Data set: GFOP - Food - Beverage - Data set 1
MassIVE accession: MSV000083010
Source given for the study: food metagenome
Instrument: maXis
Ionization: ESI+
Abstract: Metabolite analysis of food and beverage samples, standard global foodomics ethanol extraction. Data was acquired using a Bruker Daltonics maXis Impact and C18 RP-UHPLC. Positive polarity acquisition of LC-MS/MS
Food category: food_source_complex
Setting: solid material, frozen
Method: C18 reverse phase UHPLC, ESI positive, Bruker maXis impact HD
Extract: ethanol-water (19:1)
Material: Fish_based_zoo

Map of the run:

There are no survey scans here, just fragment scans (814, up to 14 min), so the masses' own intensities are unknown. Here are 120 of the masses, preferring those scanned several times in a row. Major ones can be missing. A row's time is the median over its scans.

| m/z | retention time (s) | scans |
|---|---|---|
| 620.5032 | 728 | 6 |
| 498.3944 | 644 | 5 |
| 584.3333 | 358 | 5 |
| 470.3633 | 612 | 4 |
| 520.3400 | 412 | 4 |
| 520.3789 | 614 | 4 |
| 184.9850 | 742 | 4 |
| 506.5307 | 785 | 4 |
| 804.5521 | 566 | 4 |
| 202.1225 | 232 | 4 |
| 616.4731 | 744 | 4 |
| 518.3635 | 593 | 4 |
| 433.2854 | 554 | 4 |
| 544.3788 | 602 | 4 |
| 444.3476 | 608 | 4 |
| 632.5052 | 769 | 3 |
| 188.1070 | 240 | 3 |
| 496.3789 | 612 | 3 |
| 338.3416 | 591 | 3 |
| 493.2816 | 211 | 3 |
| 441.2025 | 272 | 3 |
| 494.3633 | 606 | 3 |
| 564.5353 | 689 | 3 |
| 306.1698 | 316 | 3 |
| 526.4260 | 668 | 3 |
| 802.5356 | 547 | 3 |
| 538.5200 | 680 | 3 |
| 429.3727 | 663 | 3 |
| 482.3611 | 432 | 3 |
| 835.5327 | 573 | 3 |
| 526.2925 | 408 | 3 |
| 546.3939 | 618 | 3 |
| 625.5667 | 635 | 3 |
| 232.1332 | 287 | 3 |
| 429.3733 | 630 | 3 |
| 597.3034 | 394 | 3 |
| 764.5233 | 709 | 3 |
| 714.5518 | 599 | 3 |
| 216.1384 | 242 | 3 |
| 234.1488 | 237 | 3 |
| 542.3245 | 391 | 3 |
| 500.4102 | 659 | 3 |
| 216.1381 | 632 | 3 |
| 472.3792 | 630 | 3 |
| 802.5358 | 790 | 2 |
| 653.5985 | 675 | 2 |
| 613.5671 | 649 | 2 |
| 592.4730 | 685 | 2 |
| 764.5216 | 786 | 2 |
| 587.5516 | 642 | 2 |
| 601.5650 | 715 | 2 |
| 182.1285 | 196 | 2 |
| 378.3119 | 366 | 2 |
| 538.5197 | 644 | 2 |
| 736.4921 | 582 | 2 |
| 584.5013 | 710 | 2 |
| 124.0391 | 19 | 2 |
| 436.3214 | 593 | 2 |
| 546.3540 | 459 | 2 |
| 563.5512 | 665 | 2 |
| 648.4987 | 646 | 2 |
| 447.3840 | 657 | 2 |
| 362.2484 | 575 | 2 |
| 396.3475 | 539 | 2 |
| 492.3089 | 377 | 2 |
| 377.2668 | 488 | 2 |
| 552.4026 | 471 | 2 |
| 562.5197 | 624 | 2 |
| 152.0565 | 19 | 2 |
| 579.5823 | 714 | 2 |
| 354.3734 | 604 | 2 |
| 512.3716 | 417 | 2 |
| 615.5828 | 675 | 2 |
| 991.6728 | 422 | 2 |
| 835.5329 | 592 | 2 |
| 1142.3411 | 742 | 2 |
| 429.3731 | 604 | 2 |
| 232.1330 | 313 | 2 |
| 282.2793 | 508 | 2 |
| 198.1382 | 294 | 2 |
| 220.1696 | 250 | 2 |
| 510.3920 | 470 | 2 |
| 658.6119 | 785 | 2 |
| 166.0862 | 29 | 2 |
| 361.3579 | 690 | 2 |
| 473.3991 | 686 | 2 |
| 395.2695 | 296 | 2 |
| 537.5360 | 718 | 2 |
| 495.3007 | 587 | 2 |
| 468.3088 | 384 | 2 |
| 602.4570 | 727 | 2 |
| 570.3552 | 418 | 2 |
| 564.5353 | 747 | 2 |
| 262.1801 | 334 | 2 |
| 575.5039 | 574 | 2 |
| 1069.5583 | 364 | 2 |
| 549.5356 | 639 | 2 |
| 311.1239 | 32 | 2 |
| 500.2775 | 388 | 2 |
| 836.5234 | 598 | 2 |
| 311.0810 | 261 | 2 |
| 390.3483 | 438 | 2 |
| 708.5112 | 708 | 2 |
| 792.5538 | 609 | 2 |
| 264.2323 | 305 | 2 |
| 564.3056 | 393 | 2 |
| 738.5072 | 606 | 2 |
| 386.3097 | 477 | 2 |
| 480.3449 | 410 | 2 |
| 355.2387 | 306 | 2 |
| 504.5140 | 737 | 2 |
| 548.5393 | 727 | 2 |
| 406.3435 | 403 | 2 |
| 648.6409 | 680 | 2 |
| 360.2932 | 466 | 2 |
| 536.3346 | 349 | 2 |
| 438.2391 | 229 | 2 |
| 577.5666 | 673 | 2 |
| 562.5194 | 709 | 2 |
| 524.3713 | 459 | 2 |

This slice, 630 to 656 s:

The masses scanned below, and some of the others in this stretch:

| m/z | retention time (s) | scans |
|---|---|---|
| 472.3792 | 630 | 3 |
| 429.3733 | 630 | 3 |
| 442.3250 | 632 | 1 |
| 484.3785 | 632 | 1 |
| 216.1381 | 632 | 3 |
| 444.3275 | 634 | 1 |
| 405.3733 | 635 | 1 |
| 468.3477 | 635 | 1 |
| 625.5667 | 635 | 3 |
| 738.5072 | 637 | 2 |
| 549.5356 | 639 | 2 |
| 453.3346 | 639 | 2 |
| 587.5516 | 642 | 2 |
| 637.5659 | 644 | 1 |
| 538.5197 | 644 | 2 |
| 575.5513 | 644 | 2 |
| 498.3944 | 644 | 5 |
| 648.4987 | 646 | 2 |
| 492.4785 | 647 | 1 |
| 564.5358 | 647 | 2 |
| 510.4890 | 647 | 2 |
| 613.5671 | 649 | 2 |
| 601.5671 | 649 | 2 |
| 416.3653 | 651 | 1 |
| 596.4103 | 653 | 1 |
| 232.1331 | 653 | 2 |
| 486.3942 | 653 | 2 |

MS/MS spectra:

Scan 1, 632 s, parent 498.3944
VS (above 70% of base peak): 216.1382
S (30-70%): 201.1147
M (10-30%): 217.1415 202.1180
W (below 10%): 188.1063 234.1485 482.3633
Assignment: Tentative formulas, best first: C32H52NO3+ 0.83. Under C32H52NO3+: assigned ions: 482.3633 C31H48NO3+, 234.1485 C14H20NO2+, 216.1382 C14H18NO+, 188.1063 C12H14NO+. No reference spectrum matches.

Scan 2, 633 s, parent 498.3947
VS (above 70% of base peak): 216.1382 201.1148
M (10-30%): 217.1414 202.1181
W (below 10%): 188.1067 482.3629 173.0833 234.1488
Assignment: Tentative formulas, best first: C32H52NO3+ 0.71. Under C32H52NO3+: assigned ions: 482.3629 C31H48NO3+, 216.1382 C14H18NO+, 188.1067 C12H14NO+. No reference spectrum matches.

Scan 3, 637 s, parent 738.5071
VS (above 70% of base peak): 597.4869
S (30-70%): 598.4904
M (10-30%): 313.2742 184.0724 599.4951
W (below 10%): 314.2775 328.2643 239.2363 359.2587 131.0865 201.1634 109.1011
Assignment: Ion formula C41H73NO8P+; adduct and structure open. Confidence 1.00. Likely class: Glycerophospholipids.
Assigned peaks: 184.0724: C5H15NO4P+; 239.2363: C16H31O+; 313.2742: C19H37O3+; 328.2643: C22H34NO+; 359.2587: C23H35O3+; 597.4869: C39H65O4+

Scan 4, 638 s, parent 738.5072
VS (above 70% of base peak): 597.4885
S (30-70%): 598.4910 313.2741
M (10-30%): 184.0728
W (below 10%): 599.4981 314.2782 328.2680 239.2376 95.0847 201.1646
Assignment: Ion formula C41H73NO8P+; adduct and structure open. Confidence 1.00.
Assigned peaks: 95.0847: C7H11+; 184.0728: C5H15NO4P+; 201.1646: C15H21+; 239.2376: C16H31O+; 313.2741: C19H37O3+; 597.4885: C39H65O4+

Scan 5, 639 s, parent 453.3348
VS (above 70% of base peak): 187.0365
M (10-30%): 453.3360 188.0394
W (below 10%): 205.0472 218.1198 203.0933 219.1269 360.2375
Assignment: Best ion formula, uncertain: C28H46NaO3+. This ion alone may not settle the call. Confidence 0.69.
Assigned peaks: 187.0365: C9H8NaO3+; 453.3360: C28H46NaO3+ (precursor)

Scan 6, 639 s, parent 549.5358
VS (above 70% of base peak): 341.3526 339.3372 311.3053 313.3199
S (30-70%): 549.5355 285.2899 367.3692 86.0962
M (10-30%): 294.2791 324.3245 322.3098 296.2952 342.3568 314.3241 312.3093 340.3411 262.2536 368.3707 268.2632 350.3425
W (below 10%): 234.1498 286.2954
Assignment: C35H69N2O2+; most likely C35H68N2O2 as [M+H]+. No structure assigned. Confidence 0.75.
Assigned peaks: 86.0962: C5H12N+; 262.2536: C18H32N+; 268.2632: C17H34NO+; 285.2899: C17H37N2O+; 294.2791: C19H36NO+; 296.2952: C19H38NO+; 311.3053: C19H39N2O+; 313.3199: C19H41N2O+; 322.3098: C21H40NO+; 339.3372: C21H43N2O+; 341.3526: C21H45N2O+; 350.3425: C23H44NO+; 367.3692: C23H47N2O+; 549.5355: C35H69N2O2+ (precursor)
Structure candidates for C35H68N2O2 [M+H]+, most likely first: CCCCC=CCCCCCCCC(=O)NCCCCCNC(=O)CCCCCCCCCCCCCCC (in silico): 0.15; none of these: 0.85

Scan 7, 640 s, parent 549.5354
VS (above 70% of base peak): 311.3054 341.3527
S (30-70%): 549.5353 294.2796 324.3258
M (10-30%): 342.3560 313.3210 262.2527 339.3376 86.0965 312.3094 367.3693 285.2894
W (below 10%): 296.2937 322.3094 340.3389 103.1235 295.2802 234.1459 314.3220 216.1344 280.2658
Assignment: Best ion formula, uncertain: C35H69N2O2+. Confidence 0.75.
Assigned peaks: 86.0965: C5H12N+; 103.1235: C5H15N2+; 262.2527: C18H32N+; 285.2894: C17H37N2O+; 294.2796: C19H36NO+; 296.2937: C19H38NO+; 311.3054: C19H39N2O+; 313.3210: C19H41N2O+; 322.3094: C21H40NO+; 324.3258: C21H42NO+; 339.3376: C21H43N2O+; 341.3527: C21H45N2O+; 367.3693: C23H47N2O+; 549.5353: C35H69N2O2+ (precursor)

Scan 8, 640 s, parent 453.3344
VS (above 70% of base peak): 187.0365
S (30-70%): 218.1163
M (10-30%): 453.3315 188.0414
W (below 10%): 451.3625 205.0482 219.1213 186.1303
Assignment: Best ion formula, uncertain: C28H46NaO3+. This ion alone may not settle the call. Confidence 0.70.
Assigned peaks: 187.0365: C9H8NaO3+; 453.3315: C28H46NaO3+ (precursor)

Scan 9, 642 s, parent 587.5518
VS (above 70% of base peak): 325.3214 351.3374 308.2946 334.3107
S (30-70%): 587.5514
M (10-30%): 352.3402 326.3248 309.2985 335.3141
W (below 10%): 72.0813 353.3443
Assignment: C38H71N2O2+; most likely C38H70N2O2 as [M+H]+. No structure assigned. Confidence 0.89.
Assigned peaks: 308.2946: C20H38NO+; 325.3214: C20H41N2O+; 334.3107: C22H40NO+; 351.3374: C22H43N2O+; 587.5514: C38H71N2O2+ (precursor)
Structure candidates for C38H70N2O2 [M+H]+, most likely first: CCCCCC=CCC=CCCCCCCCC(=O)NCCCCNC(=O)CCCCCCCC=CCCCCCC (in silico): 0.16; none of these: 0.84

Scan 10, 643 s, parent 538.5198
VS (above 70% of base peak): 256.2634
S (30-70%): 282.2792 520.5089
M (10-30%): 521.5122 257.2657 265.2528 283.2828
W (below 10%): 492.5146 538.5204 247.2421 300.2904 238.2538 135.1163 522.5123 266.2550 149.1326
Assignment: C34H68NO3+; most likely C34H67NO3 as [M+H]+. No structure assigned. Confidence 0.99.
Assigned peaks: 247.2421: C18H31+; 256.2634: C16H34NO+; 265.2528: C18H33O+; 282.2792: C18H36NO+; 300.2904: C18H38NO2+; 492.5146: C33H66NO+ loss of CH2O2; 520.5089: C34H66NO2+ loss of H2O; 538.5204: C34H68NO3+ (precursor)

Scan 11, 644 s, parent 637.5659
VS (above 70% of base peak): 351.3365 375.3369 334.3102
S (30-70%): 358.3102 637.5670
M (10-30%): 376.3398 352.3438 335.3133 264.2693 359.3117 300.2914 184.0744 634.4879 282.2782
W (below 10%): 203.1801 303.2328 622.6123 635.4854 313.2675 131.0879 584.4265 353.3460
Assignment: Tentative formulas, best first: C42H73N2O2+ 0.31. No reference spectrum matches.

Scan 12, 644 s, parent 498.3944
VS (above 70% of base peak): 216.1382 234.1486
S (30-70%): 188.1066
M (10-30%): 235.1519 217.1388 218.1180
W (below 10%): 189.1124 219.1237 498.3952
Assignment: Best ion formula, uncertain: C32H52NO3+. Confidence 0.59.
Assigned peaks: 188.1066: C12H14NO+; 216.1382: C14H18NO+; 218.1180: C13H16NO2+; 234.1486: C14H20NO2+; 498.3952: C32H52NO3+ (precursor)

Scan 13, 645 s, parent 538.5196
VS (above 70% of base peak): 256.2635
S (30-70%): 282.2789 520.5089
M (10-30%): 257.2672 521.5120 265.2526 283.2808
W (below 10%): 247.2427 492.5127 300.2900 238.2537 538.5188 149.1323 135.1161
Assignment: C34H68NO3+; most likely C34H67NO3 as [M+H]+. No structure assigned. Confidence 0.98.
Assigned peaks: 238.2537: C16H32N+; 247.2427: C18H31+; 256.2635: C16H34NO+; 265.2526: C18H33O+; 282.2789: C18H36NO+; 300.2900: C18H38NO2+; 492.5127: C33H66NO+ loss of CH2O2; 520.5089: C34H66NO2+ loss of H2O; 538.5188: C34H68NO3+ (precursor)

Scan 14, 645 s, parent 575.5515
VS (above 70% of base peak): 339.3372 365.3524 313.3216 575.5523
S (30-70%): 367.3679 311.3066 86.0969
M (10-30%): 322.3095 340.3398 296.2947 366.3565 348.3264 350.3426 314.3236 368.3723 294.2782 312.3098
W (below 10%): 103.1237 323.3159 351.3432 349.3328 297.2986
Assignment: Tentative formulas, best first: C37H71N2O2+ 0.56. Under C37H71N2O2+: fragment formulas: 367.3679 C23H47N2O+, 365.3524 C23H45N2O+, 350.3426 C23H44NO+, 348.3264 C23H42NO+, 339.3372 C21H43N2O+, 322.3095 C21H40NO+, 313.3216 C19H41N2O+, 311.3066 C19H39N2O+, 296.2947 C19H38NO+, 294.2782 C19H36NO+, 103.1237 C5H15N2+, 86.0969 C5H12N+. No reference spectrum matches.

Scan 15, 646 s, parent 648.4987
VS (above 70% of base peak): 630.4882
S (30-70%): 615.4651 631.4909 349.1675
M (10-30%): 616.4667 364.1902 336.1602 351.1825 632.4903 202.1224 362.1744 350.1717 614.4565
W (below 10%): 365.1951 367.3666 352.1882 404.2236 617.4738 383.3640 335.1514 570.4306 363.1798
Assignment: Best ion formula, uncertain: C42H66NO4+. Confidence 0.57.
Assigned peaks: 202.1224: C13H16NO+; 336.1602: C21H22NO3+; 349.1675: C22H23NO3+•; 351.1825: C22H25NO3+•; 364.1902: C23H26NO3+; 570.4306: C39H56NO2+; 614.4565: C41H60NO3+; 615.4651: C41H61NO3+•; 630.4882: C42H64NO3+ loss of H2O

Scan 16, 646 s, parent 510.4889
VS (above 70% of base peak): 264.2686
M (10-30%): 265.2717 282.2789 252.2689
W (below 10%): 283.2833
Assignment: Level 3: Cer 18:1;O2/14:0 | C32H63NO3 | [M+H]+.
Assigned peaks: 252.2689: C17H34N+; 264.2686: C18H34N+; 282.2789: C18H36NO+

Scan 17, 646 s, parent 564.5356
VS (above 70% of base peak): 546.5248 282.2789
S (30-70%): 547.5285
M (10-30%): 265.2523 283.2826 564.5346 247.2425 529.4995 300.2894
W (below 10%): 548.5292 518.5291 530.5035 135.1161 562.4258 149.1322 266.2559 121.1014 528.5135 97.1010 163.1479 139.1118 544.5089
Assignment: Probably Cer 36:2;O2, C36H69NO3, as [M+H]+. Confidence 0.78.
Assigned peaks: 97.1010: C7H13+; 121.1014: C9H13+; 135.1161: C10H15+; 139.1118: C9H15O+; 149.1322: C11H17+; 163.1479: C12H19+; 247.2425: C18H31+; 265.2523: C18H33O+; 282.2789: C18H36NO+; 300.2894: C18H38NO2+; 518.5291: C35H68NO+ loss of CH2O2; 528.5135: C36H66NO+ loss of 2 H2O; 529.4995: C36H65O2+ loss of H2O + NH3; 546.5248: C36H68NO2+ loss of H2O; 564.5346: C36H70NO3+ (precursor)

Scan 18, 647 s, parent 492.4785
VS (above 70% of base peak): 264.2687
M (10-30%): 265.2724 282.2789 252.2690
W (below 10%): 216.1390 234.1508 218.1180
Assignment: Elutes with scan 16, and the two masses fit one molecule, C32H63NO3, as [M+H]+ there and [M+H-H2O]+ here. Level 3: Cer 18:1;O2/14:0 | C32H63NO3 | [M+H-H2O]+.
Assigned peaks: 252.2690: C17H34N+; 264.2687: C18H34N+; 282.2789: C18H36NO+

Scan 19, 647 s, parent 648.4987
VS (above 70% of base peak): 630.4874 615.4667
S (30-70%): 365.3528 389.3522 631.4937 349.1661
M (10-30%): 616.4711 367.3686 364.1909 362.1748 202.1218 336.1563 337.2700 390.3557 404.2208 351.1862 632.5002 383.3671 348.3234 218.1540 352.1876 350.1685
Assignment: Best ion formula, uncertain: C42H66NO4+. Confidence 0.57.
Assigned peaks: 202.1218: C13H16NO+; 218.1540: C14H20NO+; 349.1661: C22H23NO3+•; 364.1909: C23H26NO3+; 383.3671: C28H47+; 615.4667: C41H61NO3+•; 630.4874: C42H64NO3+ loss of H2O

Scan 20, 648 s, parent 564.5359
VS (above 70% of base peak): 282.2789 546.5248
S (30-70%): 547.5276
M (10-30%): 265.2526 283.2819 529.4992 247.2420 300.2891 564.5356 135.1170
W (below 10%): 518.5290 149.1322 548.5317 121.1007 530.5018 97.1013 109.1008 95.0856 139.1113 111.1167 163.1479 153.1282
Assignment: Probably Cer 36:2;O2, C36H69NO3, as [M+H]+. Confidence 0.78.
Assigned peaks: 95.0856: C7H11+; 97.1013: C7H13+; 109.1008: C8H13+; 111.1167: C8H15+; 121.1007: C9H13+; 135.1170: C10H15+; 139.1113: C9H15O+; 149.1322: C11H17+; 153.1282: C10H17O+; 163.1479: C12H19+; 247.2420: C18H31+; 265.2526: C18H33O+; 282.2789: C18H36NO+; 300.2891: C18H38NO2+; 518.5290: C35H68NO+ loss of CH2O2; 529.4992: C36H65O2+ loss of H2O + NH3; 546.5248: C36H68NO2+ loss of H2O; 564.5356: C36H70NO3+ (precursor)

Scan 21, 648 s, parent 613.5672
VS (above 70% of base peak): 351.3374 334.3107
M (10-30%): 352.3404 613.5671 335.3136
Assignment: C40H73N2O2+; most likely C40H72N2O2 as [M+H]+. No structure assigned. Confidence 0.98.
Assigned peaks: 334.3107: C22H40NO+; 351.3374: C22H43N2O+; 613.5671: C40H73N2O2+ (precursor)
Structure candidates for C40H72N2O2 [M+H]+, most likely first: CCCCCC=CCC=CCCCCCCCC(=O)NCCCCNC(=O)CCCCCCCC=CCC=CCCCCC: 0.46; CCCCCC=CCC=CCCCCCCCC(=O)NCC(C)CNC(=O)CCCCCCCC=CCC=CCCCCC: 0.29; none of these: 0.25

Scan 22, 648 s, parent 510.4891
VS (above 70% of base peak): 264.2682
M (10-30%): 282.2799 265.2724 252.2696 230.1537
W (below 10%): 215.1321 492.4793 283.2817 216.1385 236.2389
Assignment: The fragments point to ceramide: Cer 18:1;O2/14:0, C32H63NO3, [M+H]+.
Assigned peaks: 264.2682: C18H34N+; 282.2799: C18H36NO+; 492.4793: C32H62NO2+ loss of H2O

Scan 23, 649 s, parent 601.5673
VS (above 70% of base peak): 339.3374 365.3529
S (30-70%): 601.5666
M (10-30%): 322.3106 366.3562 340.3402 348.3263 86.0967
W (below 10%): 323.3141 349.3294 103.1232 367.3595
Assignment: C39H73N2O2+; most likely C39H72N2O2 as [M+H]+. No structure assigned. Confidence 0.89.
Assigned peaks: 86.0967: C5H12N+; 103.1232: C5H15N2+; 322.3106: C21H40NO+; 339.3374: C21H43N2O+; 348.3263: C23H42NO+; 365.3529: C23H45N2O+; 601.5666: C39H73N2O2+ (precursor)
Structure candidates for C39H72N2O2 [M+H]+, most likely first: CCCCCC=CCC=CCCCCCCCC(=O)NCCCCCNC(=O)CCCCCCCC=CCCCCCC (in silico): 0.21; none of these: 0.79

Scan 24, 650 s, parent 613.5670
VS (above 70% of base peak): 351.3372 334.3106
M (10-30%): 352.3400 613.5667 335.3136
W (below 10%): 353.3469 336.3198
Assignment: C40H73N2O2+; most likely C40H72N2O2 as [M+H]+. No structure assigned. Confidence 0.98.
Assigned peaks: 334.3106: C22H40NO+; 351.3372: C22H43N2O+; 613.5667: C40H73N2O2+ (precursor)
Structure candidates for C40H72N2O2 [M+H]+, most likely first: CCCCCC=CCC=CCCCCCCCC(=O)NCCCCNC(=O)CCCCCCCC=CCC=CCCCCC: 0.46; CCCCCC=CCC=CCCCCCCCC(=O)NCC(C)CNC(=O)CCCCCCCC=CCC=CCCCCC: 0.29; none of these: 0.25

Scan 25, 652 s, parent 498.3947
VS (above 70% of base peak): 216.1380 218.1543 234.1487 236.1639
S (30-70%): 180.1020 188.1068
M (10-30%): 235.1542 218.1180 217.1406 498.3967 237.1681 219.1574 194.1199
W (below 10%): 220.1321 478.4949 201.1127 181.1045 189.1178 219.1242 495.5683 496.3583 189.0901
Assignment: Best ion formula, uncertain: C32H52NO3+. Confidence 0.52.
Assigned peaks: 180.1020: C10H14NO2+; 188.1068: C12H14NO+; 189.0901: C12H13O2+; 216.1380: C14H18NO+; 218.1180: C13H16NO2+; 218.1543: C14H20NO+; 220.1321: C13H18NO2+; 234.1487: C14H20NO2+; 236.1639: C14H22NO2+; 498.3967: C32H52NO3+ (precursor)

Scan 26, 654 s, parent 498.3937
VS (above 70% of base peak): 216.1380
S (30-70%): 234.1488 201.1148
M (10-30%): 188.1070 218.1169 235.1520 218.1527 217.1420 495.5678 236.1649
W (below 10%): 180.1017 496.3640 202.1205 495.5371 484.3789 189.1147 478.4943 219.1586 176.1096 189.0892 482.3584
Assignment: Best ion formula, uncertain: C32H52NO3+. Confidence 0.59.
Assigned peaks: 180.1017: C10H14NO2+; 188.1070: C12H14NO+; 201.1148: C13H15NO+•; 216.1380: C14H18NO+; 218.1169: C13H16NO2+; 234.1488: C14H20NO2+; 236.1649: C14H22NO2+; 484.3789: C31H50NO3+ loss of CH2

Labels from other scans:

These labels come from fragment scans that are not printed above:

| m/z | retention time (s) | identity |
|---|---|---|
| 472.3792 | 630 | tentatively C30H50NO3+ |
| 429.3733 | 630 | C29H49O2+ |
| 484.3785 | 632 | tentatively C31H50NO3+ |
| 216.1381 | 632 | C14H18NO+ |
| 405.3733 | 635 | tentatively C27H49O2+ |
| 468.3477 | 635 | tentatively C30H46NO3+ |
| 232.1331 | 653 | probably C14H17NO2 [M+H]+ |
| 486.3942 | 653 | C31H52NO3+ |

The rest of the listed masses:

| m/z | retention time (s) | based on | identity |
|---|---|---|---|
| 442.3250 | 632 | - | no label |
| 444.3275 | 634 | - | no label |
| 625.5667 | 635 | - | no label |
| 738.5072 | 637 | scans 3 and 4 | C41H73NO8P+ |
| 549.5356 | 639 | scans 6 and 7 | probably C35H68N2O2 [M+H]+ |
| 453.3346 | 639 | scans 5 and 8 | tentatively C28H46NaO3+ |
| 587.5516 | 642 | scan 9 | probably C38H70N2O2 [M+H]+ |
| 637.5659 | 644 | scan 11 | no label |
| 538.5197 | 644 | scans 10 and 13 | probably C34H67NO3 [M+H]+ |
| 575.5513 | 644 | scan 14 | no label |
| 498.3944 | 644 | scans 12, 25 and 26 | tentatively C32H52NO3+ |
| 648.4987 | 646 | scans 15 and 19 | tentatively C42H66NO4+ |
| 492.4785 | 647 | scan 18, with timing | probably [M+H-H2O]+ of the molecule that gives 510.4890 (Cer 18:1;O2/14:0) |
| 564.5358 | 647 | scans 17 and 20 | likely Cer 36:2;O2, C36H69NO3 [M+H]+ |
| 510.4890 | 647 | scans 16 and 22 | Cer 18:1;O2/14:0, C32H63NO3 [M+H]+ |
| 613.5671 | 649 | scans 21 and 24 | probably C40H72N2O2 [M+H]+ |
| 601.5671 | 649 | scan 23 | probably C39H72N2O2 [M+H]+ |
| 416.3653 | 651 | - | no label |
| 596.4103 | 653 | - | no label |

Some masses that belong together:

- At 647 s, 2 masses probably come from one molecule, Cer 18:1;O2/14:0 (C32H63NO3): 510.4890 [M+H]+ and 492.4785 [M+H-H2O]+.